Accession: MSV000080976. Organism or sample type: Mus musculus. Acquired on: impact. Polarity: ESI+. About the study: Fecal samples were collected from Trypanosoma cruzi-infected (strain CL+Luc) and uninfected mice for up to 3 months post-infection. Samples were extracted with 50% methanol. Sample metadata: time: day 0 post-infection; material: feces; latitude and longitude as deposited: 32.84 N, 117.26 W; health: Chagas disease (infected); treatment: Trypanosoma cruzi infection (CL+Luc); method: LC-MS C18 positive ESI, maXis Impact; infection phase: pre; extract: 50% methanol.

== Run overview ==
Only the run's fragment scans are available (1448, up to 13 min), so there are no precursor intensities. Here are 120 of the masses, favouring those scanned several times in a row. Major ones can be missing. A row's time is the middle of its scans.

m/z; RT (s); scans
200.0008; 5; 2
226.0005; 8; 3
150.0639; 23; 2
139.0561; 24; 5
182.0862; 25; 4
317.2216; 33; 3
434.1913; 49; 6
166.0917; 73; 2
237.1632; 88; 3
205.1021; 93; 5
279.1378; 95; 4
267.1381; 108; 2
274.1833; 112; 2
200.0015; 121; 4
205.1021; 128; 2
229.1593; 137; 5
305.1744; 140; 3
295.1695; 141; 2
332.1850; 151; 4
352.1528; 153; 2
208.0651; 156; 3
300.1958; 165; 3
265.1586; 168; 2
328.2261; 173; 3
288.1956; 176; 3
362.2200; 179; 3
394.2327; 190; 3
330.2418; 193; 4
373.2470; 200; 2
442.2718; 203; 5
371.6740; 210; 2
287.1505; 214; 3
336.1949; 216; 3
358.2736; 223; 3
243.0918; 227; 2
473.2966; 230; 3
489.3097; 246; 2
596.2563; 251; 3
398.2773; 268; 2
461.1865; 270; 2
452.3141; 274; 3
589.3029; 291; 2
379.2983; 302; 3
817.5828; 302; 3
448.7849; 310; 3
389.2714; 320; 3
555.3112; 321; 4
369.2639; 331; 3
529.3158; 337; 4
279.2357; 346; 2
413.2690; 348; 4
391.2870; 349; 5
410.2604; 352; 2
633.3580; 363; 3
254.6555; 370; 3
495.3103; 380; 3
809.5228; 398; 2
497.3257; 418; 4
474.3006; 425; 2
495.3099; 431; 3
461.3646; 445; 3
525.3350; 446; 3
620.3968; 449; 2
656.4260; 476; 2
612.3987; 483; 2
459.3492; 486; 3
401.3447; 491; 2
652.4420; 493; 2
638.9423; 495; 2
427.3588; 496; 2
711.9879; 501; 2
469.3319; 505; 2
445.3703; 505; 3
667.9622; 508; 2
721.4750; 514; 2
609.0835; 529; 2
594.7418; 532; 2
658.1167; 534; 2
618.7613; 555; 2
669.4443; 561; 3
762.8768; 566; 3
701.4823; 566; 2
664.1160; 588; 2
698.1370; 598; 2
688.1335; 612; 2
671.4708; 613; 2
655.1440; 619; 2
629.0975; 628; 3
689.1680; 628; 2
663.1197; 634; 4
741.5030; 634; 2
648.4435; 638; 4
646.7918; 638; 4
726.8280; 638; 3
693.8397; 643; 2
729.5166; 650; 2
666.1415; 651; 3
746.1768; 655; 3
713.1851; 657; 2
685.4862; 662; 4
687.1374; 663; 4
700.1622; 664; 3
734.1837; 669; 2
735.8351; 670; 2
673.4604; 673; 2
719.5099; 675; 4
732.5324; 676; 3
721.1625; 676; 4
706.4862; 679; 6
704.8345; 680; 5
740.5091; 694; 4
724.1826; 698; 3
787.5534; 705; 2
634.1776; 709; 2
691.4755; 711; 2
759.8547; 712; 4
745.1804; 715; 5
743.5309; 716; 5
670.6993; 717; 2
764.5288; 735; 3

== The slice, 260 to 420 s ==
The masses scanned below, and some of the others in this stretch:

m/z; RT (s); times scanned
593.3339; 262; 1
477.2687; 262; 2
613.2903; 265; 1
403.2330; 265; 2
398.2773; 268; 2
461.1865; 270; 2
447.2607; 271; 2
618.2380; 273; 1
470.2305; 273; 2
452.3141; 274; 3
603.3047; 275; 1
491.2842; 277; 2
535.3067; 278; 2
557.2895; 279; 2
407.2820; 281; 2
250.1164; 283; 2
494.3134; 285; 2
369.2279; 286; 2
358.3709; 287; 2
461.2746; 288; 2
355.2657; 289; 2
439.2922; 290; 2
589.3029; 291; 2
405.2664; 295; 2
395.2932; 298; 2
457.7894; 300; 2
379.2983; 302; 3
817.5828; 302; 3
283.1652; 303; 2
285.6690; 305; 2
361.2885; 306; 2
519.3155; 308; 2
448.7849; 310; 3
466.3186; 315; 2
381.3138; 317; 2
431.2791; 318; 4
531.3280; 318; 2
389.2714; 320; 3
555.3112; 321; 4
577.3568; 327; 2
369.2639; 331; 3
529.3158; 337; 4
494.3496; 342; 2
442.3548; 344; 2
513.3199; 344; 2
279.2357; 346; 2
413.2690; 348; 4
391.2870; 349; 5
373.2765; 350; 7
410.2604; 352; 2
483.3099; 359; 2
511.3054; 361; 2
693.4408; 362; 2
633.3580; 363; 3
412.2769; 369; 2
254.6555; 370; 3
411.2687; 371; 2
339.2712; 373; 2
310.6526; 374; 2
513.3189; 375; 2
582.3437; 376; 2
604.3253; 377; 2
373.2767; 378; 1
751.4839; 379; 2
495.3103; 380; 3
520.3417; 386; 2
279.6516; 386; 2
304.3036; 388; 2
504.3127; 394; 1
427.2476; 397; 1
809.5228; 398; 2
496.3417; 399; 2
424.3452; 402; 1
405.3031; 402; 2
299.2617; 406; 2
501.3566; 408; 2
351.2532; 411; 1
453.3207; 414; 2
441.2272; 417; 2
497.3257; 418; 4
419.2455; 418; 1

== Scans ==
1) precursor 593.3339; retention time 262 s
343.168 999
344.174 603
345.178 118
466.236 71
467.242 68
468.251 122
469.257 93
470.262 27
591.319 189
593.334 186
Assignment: Likely formula C33H44N4O6 ([M+H]+, ion C33H45N4O6+).
Structure candidates for C33H44N4O6 [M+H]+, most likely first:
- CCC1=C(C)C(=O)NC1CC1=NC(=Cc2[nH]c(CC3NC(=O)C(CC)C3C)c(C)c2CCC(=O)O)C(CCC(=O)O)=C1C (in silico): 0.12
- CCC=C(C)C(Cc1[nH]c(C=C2N=C(CC3NC(=O)C(C)=C3CC)C(C)=C2CCC(=O)O)c(CCC(=O)O)c1C)NC=O: 0.04
- something else: 0.84
Fragment ions:
- m/z 466.236 C26H32N3O5+
- m/z 467.242 C28H35O6+
- m/z 468.251 C26H34N3O5+
- m/z 469.257 C28H37O6+
- m/z 593.334 C33H45N4O6+ precursor

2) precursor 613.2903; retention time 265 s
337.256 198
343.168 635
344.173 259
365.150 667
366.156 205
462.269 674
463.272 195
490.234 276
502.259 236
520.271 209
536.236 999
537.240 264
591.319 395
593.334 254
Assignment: Tentative composition C26H49N2O10S2+. This ion alone may not settle the call.
Fragment ions:
- m/z 365.150 C16H29O5S2+
- m/z 490.234 C23H40NO6S2+
- m/z 536.236 C24H42NO8S2+ loss of C2H7NO2

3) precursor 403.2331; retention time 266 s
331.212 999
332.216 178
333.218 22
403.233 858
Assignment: Likely formula C18H36O8 ([M+Na]+, ion C18H36NaO8+).

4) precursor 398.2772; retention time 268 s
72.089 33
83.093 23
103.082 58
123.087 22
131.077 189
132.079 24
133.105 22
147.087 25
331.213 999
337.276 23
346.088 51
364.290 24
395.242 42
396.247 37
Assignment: Comes out with scan 3, and together they fit one molecule, C18H36O8, as [M+Na]+ there and [M+NH4]+ here. The ion is then C18H40NO8+.
Fragment ions:
- m/z 331.213 C17H31O6+

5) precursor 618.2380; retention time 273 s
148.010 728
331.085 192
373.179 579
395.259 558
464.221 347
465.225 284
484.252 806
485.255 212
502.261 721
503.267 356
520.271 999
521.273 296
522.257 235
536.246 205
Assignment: Tentative composition C26H45NNaO10S2+.
Structure candidates for C26H45NO10S2 [M+Na]+, most likely first:
- 3-Sulfocholyltaurine, CC(CCC(=O)NCCS(=O)(=O)O)C1CCC2C3C(O)CC4CC(OS(=O)(=O)O)CCC4(C)C3CC(O)C12C: 0.20
- something else: 0.80

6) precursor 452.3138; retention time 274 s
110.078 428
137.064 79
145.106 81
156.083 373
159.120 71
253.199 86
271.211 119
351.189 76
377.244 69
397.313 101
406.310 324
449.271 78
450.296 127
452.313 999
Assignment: Ion formula C24H42N3O5+; adduct and structure open. A better scan would help confirm this.

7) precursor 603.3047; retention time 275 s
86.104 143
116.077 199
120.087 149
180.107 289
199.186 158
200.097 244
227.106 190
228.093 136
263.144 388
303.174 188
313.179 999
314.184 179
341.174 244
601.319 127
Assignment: Tentative composition C30H43N4O9+.
Fragment ions:
- m/z 263.144 C19H19O+
- m/z 341.174 C16H25N2O6+

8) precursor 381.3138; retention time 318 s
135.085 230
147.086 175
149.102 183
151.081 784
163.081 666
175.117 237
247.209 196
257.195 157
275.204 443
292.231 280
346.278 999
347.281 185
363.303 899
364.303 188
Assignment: Tentative composition C22H41N2O3+. Much of the strong signal is not assigned to this ion.

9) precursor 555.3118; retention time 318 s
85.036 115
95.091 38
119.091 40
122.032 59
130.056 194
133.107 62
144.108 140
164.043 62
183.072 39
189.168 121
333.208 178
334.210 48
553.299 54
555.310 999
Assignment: Unassigned.

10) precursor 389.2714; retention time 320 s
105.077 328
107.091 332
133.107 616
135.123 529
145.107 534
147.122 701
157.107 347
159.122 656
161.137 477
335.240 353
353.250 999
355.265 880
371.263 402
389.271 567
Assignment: Ion formula C24H37O4+; adduct and structure open. A better scan would help confirm this. Much of the strong signal is not assigned to this ion.

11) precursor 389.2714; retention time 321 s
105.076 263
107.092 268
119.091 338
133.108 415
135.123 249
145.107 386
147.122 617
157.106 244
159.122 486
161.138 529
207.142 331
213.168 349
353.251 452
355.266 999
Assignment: Ion formula C24H37O4+; adduct and structure open. A better scan would help confirm this. Much of the strong signal is not assigned to this ion.

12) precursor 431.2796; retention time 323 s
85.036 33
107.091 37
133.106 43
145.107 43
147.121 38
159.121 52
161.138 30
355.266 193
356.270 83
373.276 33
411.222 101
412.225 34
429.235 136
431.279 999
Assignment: Tentative composition C24H40NaO5+.

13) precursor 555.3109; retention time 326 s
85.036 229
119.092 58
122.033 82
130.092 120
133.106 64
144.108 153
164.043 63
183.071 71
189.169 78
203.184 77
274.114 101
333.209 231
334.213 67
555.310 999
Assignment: Unassigned.

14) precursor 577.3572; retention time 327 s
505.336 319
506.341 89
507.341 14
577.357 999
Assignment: Likely formula C27H54O11 ([M+Na]+, ion C27H54NaO11+). This ion alone may not settle the call.

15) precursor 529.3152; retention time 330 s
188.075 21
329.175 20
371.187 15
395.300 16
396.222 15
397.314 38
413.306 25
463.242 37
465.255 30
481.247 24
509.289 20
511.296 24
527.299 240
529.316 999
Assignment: Tentative composition C29H46NaO7+. A better scan would help confirm this.

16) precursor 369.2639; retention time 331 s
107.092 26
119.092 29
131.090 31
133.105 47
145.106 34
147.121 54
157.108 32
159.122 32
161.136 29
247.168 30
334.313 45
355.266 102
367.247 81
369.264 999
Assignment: Tentative composition C21H37O5+. This ion alone may not settle the call.

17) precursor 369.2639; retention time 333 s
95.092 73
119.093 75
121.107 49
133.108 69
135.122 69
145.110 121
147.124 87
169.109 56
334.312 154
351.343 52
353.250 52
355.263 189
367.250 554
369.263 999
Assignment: Tentative composition C21H37O5+. A better scan would help confirm this.

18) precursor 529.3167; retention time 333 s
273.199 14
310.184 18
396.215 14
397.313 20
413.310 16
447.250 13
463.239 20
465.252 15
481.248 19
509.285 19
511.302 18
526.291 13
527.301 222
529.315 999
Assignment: Tentative composition C29H46NaO7+. A better scan would help confirm this.

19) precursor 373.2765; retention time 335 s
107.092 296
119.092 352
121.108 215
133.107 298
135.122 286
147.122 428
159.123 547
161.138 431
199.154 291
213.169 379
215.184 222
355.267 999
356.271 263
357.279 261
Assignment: Ion formula C24H37O3+; adduct and structure open. Much of the strong signal is not assigned to this ion.

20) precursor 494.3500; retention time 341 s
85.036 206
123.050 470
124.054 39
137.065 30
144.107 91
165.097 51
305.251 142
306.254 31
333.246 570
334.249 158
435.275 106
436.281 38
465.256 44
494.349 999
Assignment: Tentative composition C28H48NO6+. A better scan would help confirm this.

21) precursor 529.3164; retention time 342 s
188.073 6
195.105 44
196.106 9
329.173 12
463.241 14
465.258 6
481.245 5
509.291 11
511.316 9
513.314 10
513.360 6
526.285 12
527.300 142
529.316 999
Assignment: Tentative composition C29H46NaO7+. A better scan would help confirm this.

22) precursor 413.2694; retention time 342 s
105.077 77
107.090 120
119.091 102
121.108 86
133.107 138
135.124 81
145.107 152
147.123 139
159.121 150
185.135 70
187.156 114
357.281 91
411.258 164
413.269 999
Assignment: Tentative composition C24H38NaO4+. Much of the strong signal is not assigned to this ion.

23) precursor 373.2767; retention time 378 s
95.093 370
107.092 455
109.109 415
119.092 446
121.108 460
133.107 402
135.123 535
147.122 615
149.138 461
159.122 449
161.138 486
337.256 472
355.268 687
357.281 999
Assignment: Ion formula C24H37O3+; adduct and structure open. Much of the strong signal is not assigned to this ion.

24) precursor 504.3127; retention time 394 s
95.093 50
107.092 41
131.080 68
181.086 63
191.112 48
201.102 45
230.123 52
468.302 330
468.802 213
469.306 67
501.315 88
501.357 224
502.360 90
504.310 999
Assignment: Tentative composition C25H47NO7P+. May be an in-source fragment.

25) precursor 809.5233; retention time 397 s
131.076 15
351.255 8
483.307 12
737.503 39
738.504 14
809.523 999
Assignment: Tentative composition C39H78NaO15+. This ion alone may not settle the call.

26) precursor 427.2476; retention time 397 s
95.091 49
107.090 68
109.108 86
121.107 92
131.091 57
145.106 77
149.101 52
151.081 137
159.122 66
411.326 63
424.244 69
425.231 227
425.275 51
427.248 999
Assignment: Tentative composition C24H36NaO5+. A better scan would help confirm this.

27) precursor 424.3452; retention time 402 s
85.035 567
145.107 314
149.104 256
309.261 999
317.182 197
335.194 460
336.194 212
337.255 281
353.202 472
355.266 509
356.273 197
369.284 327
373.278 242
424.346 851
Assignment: Tentative composition C25H46NO4+. A better scan would help confirm this. Much of the strong signal is not assigned to this ion.

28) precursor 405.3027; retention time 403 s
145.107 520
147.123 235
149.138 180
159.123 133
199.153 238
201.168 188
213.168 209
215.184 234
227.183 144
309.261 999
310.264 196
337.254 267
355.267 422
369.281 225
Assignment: Ion formula C25H41O4+; adduct and structure open. A better scan would help confirm this. Much of the strong signal is not assigned to this ion.

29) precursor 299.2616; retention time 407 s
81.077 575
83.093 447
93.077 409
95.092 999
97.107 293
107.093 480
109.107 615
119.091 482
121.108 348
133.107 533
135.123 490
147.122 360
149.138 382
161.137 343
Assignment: Ion formula C18H35O3+; adduct and structure open. This ion alone may not settle the call. Much of the strong signal is not assigned to this ion.

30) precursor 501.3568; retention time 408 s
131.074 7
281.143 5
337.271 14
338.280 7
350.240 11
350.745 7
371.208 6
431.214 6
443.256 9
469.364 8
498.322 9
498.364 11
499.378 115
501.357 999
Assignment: Tentative composition C29H50NaO5+. This ion alone may not settle the call.

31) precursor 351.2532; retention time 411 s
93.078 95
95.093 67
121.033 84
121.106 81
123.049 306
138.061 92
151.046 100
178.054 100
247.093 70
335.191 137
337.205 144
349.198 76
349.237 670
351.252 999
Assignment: Tentative composition C19H36NaO4+. This ion alone may not settle the call.

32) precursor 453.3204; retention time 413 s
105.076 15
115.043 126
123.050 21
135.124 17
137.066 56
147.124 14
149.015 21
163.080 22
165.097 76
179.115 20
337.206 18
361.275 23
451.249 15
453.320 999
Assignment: Tentative composition C24H46NaO6+. A better scan would help confirm this.

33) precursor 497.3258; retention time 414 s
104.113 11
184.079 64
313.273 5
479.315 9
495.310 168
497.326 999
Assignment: Tentative composition C29H46NaO5+. A better scan would help confirm this.

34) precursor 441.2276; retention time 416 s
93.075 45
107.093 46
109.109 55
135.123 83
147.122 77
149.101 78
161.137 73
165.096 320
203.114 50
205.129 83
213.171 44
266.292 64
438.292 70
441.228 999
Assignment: Ion formula C24H34NaO6+; adduct and structure open. A better scan would help confirm this.

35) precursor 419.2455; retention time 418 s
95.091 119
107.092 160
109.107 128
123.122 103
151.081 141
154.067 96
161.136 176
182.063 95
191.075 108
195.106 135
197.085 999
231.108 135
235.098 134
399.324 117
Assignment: Tentative composition C24H35O6+. A better scan would help confirm this. Much of the strong signal is not assigned to this ion.

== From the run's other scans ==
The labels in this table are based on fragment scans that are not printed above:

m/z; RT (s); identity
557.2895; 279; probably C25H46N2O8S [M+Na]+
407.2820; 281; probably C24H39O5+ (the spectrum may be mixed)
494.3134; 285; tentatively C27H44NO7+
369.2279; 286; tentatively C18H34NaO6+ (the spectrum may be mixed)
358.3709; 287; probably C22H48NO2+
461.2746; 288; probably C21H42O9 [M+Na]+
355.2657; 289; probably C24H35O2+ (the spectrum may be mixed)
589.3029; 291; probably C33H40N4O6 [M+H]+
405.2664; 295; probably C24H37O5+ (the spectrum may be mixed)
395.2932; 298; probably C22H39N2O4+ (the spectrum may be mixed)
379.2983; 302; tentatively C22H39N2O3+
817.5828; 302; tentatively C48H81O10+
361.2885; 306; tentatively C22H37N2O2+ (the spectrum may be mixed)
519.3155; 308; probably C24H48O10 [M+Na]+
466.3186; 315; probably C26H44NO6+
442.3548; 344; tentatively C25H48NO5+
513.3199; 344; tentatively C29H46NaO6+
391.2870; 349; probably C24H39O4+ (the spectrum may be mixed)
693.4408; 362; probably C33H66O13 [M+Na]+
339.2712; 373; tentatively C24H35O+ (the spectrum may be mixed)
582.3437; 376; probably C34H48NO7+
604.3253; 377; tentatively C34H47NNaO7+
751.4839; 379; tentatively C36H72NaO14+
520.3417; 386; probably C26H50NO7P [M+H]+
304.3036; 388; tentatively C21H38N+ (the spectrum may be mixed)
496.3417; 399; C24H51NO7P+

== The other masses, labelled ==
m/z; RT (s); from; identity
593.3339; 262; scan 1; probably C33H44N4O6 [M+H]+
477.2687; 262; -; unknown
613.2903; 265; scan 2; tentatively C26H49N2O10S2+
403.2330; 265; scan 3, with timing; probably [M+Na]+ of the molecule that gives 398.2773 (C18H36O8)
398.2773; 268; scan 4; probably C18H36O8 [M+NH4]+
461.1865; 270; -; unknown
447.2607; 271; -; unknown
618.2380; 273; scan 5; tentatively C26H45NNaO10S2+
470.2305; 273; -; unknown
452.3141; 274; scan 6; probably C24H42N3O5+
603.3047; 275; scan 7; tentatively C30H43N4O9+
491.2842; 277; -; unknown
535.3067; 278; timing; probably [M+H]+ of the molecule that gives 557.2895 (C25H46N2O8S)
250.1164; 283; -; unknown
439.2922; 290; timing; probably [M+H]+ of the molecule that gives 461.2746 (C21H42O9)
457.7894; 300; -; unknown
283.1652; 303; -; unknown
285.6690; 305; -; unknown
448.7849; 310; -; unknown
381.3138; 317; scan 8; tentatively C22H41N2O3+ (the spectrum may be mixed)
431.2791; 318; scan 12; tentatively C24H40NaO5+
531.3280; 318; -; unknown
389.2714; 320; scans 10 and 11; probably C24H37O4+ (the spectrum may be mixed)
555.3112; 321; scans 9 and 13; unknown
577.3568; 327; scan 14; probably C27H54O11 [M+Na]+
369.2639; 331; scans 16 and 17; tentatively C21H37O5+
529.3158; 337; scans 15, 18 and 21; tentatively C29H46NaO7+
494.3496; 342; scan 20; tentatively C28H48NO6+
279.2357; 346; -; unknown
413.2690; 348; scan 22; tentatively C24H38NaO4+ (the spectrum may be mixed)
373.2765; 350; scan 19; probably C24H37O3+ (the spectrum may be mixed)
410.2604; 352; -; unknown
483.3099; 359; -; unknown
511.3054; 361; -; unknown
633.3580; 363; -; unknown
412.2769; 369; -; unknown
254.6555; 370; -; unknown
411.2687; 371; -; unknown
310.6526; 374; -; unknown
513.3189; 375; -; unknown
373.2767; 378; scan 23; probably C24H37O3+ (the spectrum may be mixed)
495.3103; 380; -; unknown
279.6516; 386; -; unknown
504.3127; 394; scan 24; tentatively C25H47NO7P+
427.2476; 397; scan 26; tentatively C24H36NaO5+
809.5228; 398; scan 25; tentatively C39H78NaO15+
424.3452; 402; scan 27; tentatively C25H46NO4+ (the spectrum may be mixed)
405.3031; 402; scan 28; probably C25H41O4+ (the spectrum may be mixed)
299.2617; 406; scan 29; probably C18H35O3+ (the spectrum may be mixed)
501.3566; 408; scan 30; tentatively C29H50NaO5+
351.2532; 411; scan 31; tentatively C19H36NaO4+
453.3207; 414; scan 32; tentatively C24H46NaO6+
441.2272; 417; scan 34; probably C24H34NaO6+
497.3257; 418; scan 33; tentatively C29H46NaO5+
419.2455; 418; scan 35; tentatively C24H35O6+ (the spectrum may be mixed)

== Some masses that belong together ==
- At 268 s, 2 masses probably come from one molecule, C18H36O8: 398.2773 [M+NH4]+ and 403.2330 [M+Na]+.
- At 279 s, 2 masses probably come from one molecule, C25H46N2O8S: 557.2895 [M+Na]+ and 535.3067 [M+H]+.
- At 288 s, 2 masses probably come from one molecule, C21H42O9: 461.2746 [M+Na]+ and 439.2922 [M+H]+.